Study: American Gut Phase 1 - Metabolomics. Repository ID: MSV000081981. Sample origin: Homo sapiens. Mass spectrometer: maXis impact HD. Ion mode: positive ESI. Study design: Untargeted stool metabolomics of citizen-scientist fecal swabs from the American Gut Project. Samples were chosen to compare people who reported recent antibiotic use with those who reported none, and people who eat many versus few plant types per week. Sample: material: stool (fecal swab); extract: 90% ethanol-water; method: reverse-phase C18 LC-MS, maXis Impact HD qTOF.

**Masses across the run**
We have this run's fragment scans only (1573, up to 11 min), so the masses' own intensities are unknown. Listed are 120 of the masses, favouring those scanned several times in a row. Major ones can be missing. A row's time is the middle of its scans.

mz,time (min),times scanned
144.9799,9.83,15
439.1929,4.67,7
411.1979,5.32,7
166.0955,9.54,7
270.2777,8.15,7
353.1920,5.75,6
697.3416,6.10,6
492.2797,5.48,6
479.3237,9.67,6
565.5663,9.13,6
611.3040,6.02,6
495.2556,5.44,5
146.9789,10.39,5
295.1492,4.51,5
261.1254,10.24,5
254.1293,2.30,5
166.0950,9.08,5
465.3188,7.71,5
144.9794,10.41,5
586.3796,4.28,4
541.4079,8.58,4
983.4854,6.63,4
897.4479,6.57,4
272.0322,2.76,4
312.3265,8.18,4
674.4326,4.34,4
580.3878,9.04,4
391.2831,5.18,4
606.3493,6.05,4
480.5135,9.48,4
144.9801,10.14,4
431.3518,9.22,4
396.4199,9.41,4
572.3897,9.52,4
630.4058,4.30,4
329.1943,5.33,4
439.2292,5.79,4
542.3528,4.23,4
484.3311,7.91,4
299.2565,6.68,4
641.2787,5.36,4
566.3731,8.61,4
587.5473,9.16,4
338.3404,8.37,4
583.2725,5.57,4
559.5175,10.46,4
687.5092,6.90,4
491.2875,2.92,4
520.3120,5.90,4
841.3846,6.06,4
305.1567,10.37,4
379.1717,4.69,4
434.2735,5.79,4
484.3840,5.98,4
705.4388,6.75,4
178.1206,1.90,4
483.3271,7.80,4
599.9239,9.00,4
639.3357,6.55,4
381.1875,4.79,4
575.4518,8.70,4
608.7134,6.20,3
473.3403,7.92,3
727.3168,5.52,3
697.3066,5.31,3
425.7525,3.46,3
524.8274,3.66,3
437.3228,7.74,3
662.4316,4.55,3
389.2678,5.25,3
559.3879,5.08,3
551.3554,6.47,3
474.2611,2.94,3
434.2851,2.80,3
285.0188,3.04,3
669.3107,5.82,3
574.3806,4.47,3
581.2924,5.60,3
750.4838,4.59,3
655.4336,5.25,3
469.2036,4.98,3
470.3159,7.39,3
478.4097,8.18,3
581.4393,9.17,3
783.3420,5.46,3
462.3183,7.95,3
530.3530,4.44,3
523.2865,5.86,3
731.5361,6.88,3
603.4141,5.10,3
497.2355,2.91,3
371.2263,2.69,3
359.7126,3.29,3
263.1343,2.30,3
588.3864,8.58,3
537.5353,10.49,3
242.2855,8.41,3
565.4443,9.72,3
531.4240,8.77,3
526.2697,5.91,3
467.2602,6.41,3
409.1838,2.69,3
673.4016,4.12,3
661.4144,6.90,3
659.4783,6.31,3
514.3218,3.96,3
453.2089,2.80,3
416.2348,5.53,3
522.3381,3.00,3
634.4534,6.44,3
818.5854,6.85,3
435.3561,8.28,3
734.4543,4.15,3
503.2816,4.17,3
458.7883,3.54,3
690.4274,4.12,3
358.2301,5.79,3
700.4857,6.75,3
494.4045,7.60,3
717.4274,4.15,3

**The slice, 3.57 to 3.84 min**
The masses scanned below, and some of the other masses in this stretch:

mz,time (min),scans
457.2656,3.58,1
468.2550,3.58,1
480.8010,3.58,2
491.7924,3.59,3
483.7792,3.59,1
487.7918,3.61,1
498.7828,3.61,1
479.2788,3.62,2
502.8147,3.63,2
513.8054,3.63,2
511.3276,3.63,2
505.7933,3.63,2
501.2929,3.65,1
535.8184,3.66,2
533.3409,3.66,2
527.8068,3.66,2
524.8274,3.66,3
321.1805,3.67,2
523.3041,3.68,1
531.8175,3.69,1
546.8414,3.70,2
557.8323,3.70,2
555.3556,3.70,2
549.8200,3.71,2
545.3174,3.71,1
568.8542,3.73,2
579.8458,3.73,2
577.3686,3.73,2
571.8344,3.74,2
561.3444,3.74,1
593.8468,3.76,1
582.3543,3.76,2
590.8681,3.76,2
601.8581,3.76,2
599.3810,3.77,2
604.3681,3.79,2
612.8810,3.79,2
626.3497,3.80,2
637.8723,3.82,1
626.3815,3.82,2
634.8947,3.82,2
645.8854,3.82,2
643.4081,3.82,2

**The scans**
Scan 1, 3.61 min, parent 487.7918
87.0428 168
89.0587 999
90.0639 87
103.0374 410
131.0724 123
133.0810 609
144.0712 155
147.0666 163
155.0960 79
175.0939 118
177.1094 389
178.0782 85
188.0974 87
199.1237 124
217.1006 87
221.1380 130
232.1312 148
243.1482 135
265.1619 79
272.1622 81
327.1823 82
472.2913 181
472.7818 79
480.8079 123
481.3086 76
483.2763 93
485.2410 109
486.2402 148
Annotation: Low-mass fragments fit 89.0587 C4H9O2+. Commonly read as 89.0587 (polyethylene glycol unit), though other structures fit.

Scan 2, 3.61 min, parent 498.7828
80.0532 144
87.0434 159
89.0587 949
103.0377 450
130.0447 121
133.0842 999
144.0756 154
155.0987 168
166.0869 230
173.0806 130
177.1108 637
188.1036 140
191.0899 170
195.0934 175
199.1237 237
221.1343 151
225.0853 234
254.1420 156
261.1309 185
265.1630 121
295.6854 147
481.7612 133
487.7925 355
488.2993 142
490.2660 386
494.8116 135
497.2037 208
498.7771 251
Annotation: Low-mass fragments fit 166.0869 C9H12NO2+, 144.0756 C5H10N3O2+, 89.0587 C4H9O2+, 87.0434 C4H7O2+. Commonly read as 89.0587 (polyethylene glycol unit), though other structures fit.

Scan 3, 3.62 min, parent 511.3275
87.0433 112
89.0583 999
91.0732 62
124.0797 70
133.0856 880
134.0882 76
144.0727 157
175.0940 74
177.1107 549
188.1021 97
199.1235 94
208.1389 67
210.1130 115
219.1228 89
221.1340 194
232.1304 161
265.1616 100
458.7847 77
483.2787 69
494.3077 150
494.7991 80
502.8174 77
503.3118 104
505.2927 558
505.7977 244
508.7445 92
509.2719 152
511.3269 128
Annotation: Best ion formula, uncertain: C28H47O8+. This scan alone may not settle the call.

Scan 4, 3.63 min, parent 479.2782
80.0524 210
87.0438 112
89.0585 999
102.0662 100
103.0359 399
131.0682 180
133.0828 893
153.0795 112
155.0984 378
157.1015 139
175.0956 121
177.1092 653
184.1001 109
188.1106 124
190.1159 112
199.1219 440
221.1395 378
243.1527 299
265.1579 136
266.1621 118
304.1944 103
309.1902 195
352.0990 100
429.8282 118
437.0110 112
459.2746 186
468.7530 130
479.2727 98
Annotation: Low-mass fragments fit 157.1015 C12H13+, 87.0438 C4H7O2+.

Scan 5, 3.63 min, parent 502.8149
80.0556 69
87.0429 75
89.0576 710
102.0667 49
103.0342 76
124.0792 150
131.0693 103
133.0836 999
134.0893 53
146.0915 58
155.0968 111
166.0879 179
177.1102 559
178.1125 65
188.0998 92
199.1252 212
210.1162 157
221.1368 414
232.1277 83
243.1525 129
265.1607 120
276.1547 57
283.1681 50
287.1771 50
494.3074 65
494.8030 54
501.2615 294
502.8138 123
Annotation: Low-mass fragments fit 146.0915 C5H12N3O2+, 87.0429 C4H7O2+.

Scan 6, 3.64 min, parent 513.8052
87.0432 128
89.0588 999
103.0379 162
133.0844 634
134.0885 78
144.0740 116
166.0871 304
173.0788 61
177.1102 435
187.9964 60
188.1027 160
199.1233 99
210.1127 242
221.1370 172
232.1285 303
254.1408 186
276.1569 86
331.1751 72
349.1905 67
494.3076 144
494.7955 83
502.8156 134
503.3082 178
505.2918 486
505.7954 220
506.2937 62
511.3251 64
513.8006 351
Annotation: Low-mass fragments fit 103.0379 C4H7O3+, 89.0588 C4H9O2+, 87.0432 C4H7O2+. Commonly read as 89.0588 (polyethylene glycol unit), though other structures fit.

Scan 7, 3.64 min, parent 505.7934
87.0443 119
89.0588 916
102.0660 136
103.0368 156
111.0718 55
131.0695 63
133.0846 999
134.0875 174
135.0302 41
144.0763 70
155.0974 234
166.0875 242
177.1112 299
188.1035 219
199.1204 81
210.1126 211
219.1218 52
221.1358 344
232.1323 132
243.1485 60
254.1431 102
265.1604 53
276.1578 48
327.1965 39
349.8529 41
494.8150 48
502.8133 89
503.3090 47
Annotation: Low-mass fragments fit 89.0588 C4H9O2+, 87.0443 C4H7O2+. Commonly read as 89.0588 (polyethylene glycol unit), though other structures fit.

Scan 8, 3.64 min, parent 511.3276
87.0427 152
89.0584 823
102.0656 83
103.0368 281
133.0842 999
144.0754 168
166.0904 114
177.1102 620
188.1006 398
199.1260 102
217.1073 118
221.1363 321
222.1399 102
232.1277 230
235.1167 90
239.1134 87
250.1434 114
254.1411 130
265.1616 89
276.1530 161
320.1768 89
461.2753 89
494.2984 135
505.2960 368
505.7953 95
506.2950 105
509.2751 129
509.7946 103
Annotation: Best ion formula, uncertain: C28H47O8+. This scan alone may not settle the call. Much of the strong signal is not assigned to this ion.

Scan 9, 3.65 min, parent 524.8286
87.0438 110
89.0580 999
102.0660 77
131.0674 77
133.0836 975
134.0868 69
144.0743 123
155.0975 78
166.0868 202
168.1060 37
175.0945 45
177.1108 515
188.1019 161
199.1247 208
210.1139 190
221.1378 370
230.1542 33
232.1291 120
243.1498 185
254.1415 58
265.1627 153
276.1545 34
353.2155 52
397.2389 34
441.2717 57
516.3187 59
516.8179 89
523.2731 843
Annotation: Low-mass fragments fit 166.0868 C9H12NO2+, 87.0438 C4H7O2+.

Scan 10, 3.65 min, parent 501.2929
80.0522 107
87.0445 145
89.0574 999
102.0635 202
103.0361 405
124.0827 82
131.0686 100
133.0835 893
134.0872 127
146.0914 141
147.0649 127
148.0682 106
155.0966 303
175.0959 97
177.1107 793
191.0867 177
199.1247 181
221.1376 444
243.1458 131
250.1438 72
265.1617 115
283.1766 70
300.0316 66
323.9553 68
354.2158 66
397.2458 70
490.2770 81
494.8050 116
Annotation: Best ion formula, uncertain: C22H45O12+. This scan alone may not settle the call. Much of the strong signal is not assigned to this ion.

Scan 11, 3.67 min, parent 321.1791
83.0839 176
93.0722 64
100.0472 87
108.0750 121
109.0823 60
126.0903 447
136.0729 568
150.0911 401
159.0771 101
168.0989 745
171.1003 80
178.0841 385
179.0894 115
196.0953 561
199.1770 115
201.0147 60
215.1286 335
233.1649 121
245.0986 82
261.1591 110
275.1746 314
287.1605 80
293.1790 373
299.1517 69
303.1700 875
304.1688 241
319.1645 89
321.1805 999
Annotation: Ion C17H25N2O4+, likely [M+H]+ of C17H24N2O4; structure open.
Peak formulas, by exact mass: m/z 126.0903 C7H12NO+; m/z 150.0911 C9H12NO+; m/z 159.0771 C6H11N2O3+; m/z 171.1003 C9H15O3+; m/z 196.0953 C10H14NO3+; m/z 215.1286 C11H19O4+; m/z 233.1649 C14H21N2O+ (C3H4O3 lost); m/z 261.1591 C15H21N2O2+ (C2H4O2 lost); m/z 275.1746 C16H23N2O2+ (CH2O2 lost); m/z 303.1700 C17H23N2O3+ (H2O lost); m/z 321.1805 C17H25N2O4+ precursor

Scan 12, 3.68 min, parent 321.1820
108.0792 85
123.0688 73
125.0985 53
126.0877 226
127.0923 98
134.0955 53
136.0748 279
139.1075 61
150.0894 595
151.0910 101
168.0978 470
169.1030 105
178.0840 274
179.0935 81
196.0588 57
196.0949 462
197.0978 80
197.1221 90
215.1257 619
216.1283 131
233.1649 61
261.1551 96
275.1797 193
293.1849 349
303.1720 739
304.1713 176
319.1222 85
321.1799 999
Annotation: Ion formula C17H25N2O4+; adduct and structure open. This scan alone may not settle the call.

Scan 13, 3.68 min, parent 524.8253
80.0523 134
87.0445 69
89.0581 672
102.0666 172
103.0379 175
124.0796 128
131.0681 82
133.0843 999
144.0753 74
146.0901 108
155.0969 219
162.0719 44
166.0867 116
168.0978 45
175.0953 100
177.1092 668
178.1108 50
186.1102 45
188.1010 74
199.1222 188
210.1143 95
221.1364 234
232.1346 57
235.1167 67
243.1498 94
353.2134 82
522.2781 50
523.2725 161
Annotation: Low-mass fragments fit 166.0867 C9H12NO2+, 103.0379 C4H7O3+, 87.0445 C4H7O2+.

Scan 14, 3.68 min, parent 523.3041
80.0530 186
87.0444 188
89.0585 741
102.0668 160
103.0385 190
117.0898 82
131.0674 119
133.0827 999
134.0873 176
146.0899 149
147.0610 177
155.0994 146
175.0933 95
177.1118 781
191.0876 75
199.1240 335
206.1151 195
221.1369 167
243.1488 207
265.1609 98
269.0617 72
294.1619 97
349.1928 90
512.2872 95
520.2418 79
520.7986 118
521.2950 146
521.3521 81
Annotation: Low-mass fragments fit 103.0385 C4H7O3+, 87.0444 C4H7O2+.

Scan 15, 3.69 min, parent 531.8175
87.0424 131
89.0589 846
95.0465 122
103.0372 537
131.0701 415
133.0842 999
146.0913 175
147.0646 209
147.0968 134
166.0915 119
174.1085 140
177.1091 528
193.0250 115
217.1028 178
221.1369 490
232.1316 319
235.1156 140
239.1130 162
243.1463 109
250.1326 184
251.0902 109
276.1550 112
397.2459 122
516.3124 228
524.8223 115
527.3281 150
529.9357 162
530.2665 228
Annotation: Low-mass fragments fit 146.0913 C5H12N3O2+, 89.0589 C4H9O2+. Commonly read as 89.0589 (polyethylene glycol unit), though other structures fit.

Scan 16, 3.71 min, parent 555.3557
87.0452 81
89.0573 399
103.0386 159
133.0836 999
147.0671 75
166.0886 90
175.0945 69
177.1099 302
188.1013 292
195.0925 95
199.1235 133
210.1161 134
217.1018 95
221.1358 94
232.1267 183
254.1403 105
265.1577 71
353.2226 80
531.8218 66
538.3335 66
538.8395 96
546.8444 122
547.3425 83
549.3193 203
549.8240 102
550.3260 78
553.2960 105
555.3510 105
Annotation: Best ion formula, uncertain: C30H51O9+. This scan alone may not settle the call. Much of the strong signal is not assigned to this ion.

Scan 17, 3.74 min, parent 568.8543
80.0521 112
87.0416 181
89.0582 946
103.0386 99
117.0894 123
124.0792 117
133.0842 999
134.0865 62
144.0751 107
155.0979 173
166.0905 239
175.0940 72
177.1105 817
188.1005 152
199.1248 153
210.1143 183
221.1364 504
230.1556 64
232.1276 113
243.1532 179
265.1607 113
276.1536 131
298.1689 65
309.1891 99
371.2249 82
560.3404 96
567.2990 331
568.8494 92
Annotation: Low-mass fragments fit 103.0386 C4H7O3+.

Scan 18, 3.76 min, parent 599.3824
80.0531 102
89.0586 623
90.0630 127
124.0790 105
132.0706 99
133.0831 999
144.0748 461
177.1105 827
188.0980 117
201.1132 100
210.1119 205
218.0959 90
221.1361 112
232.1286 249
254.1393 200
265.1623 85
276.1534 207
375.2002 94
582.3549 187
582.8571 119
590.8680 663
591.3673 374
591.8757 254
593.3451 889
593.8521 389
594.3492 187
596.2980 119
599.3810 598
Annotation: Losses from the precursor: NH3 to 582.3549. Low-mass fragments fit 89.0586 C4H9O2+. Commonly read as 89.0586 (polyethylene glycol unit), though other structures fit.

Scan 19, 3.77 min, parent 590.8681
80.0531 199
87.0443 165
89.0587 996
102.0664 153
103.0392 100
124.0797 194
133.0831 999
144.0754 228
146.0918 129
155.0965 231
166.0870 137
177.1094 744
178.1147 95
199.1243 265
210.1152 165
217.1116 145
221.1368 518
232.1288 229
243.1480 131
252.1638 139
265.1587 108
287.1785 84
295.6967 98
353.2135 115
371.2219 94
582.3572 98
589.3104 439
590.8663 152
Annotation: Low-mass fragments fit 146.0918 C5H12N3O2+, 103.0392 C4H7O3+, 89.0587 C4H9O2+, 87.0443 C4H7O2+. Commonly read as 89.0587 (polyethylene glycol unit), though other structures fit.

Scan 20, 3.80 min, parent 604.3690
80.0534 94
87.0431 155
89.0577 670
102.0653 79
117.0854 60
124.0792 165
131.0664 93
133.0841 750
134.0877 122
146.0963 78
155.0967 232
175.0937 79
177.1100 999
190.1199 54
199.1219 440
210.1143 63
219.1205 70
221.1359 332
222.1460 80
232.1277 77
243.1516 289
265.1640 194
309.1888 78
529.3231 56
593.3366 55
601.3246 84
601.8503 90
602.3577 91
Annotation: Best ion formula, uncertain: C30H54NO11+. This scan alone may not settle the call. Much of the strong signal is not assigned to this ion.

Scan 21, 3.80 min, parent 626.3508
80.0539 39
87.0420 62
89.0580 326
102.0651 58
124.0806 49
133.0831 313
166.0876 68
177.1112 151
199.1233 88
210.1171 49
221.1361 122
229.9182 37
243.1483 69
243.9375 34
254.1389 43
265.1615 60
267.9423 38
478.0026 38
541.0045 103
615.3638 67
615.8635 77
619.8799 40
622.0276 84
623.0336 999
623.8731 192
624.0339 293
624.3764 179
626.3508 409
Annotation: Best ion formula, uncertain: C32H52NO11+. This scan alone may not settle the call. Much of the strong signal is not assigned to this ion.

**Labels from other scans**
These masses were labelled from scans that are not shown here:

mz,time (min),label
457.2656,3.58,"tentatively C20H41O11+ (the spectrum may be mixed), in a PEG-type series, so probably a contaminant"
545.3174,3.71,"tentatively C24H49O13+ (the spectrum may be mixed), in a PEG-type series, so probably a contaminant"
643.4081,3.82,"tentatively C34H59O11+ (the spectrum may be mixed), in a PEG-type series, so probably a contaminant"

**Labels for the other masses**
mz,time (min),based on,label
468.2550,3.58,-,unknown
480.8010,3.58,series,"probably an ethoxylated polymer, in a series 44.026 Da apart in neutral mass"
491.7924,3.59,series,"probably an ethoxylated polymer, in a series 44.026 Da apart in neutral mass"
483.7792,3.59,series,"probably an ethoxylated polymer, in a series 44.026 Da apart in neutral mass"
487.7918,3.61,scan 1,unknown
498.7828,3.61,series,"probably an ethoxylated polymer, in a series 44.026 Da apart in neutral mass"
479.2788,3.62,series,"probably an ethoxylated polymer, in a series 44.026 Da apart in neutral mass"
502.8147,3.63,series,"probably an ethoxylated polymer, in a series 44.026 Da apart in neutral mass"
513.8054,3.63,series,"probably an ethoxylated polymer, in a series 44.026 Da apart in neutral mass"
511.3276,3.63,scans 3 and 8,"tentatively C28H47O8+, in a PEG-type series, so probably a contaminant"
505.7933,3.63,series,"probably an ethoxylated polymer, in a series 44.026 Da apart in neutral mass"
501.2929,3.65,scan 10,"tentatively C22H45O12+ (the spectrum may be mixed), in a PEG-type series, so probably a contaminant"
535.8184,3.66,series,"probably an ethoxylated polymer, in a series 44.026 Da apart in neutral mass"
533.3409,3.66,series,"probably an ethoxylated polymer, in a series 44.026 Da apart in neutral mass"
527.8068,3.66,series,"probably an ethoxylated polymer, in a series 44.026 Da apart in neutral mass"
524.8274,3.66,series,"probably an ethoxylated polymer, in a series 44.026 Da apart in neutral mass"
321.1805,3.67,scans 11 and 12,probably C17H24N2O4 [M+H]+
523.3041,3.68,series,"probably an ethoxylated polymer, in a series 44.026 Da apart in neutral mass"
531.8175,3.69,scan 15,unknown
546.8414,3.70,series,"probably an ethoxylated polymer, in a series 44.026 Da apart in neutral mass"
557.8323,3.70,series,"probably an ethoxylated polymer, in a series 44.026 Da apart in neutral mass"
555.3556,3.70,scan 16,"tentatively C30H51O9+ (the spectrum may be mixed), in a PEG-type series, so probably a contaminant"
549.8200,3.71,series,"probably an ethoxylated polymer, in a series 44.026 Da apart in neutral mass"
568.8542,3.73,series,"probably an ethoxylated polymer, in a series 44.026 Da apart in neutral mass"
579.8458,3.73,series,"probably an ethoxylated polymer, in a series 44.026 Da apart in neutral mass"
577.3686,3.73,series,"probably an ethoxylated polymer, in a series 44.026 Da apart in neutral mass"
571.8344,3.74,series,"probably an ethoxylated polymer, in a series 44.026 Da apart in neutral mass"
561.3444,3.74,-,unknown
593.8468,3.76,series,"probably an ethoxylated polymer, in a series 44.026 Da apart in neutral mass"
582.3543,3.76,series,"probably an ethoxylated polymer, in a series 44.026 Da apart in neutral mass"
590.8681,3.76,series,"probably an ethoxylated polymer, in a series 44.026 Da apart in neutral mass"
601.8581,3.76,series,"probably an ethoxylated polymer, in a series 44.026 Da apart in neutral mass"
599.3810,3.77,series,"probably an ethoxylated polymer, in a series 44.026 Da apart in neutral mass"
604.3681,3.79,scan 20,"tentatively C30H54NO11+ (the spectrum may be mixed), in a PEG-type series, so probably a contaminant"
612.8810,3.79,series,"probably an ethoxylated polymer, in a series 44.026 Da apart in neutral mass"
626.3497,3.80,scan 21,tentatively C32H52NO11+ (the spectrum may be mixed)
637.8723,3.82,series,"probably an ethoxylated polymer, in a series 44.026 Da apart in neutral mass"
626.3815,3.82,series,"probably an ethoxylated polymer, in a series 44.026 Da apart in neutral mass"
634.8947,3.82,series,"probably an ethoxylated polymer, in a series 44.026 Da apart in neutral mass"
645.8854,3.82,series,"probably an ethoxylated polymer, in a series 44.026 Da apart in neutral mass"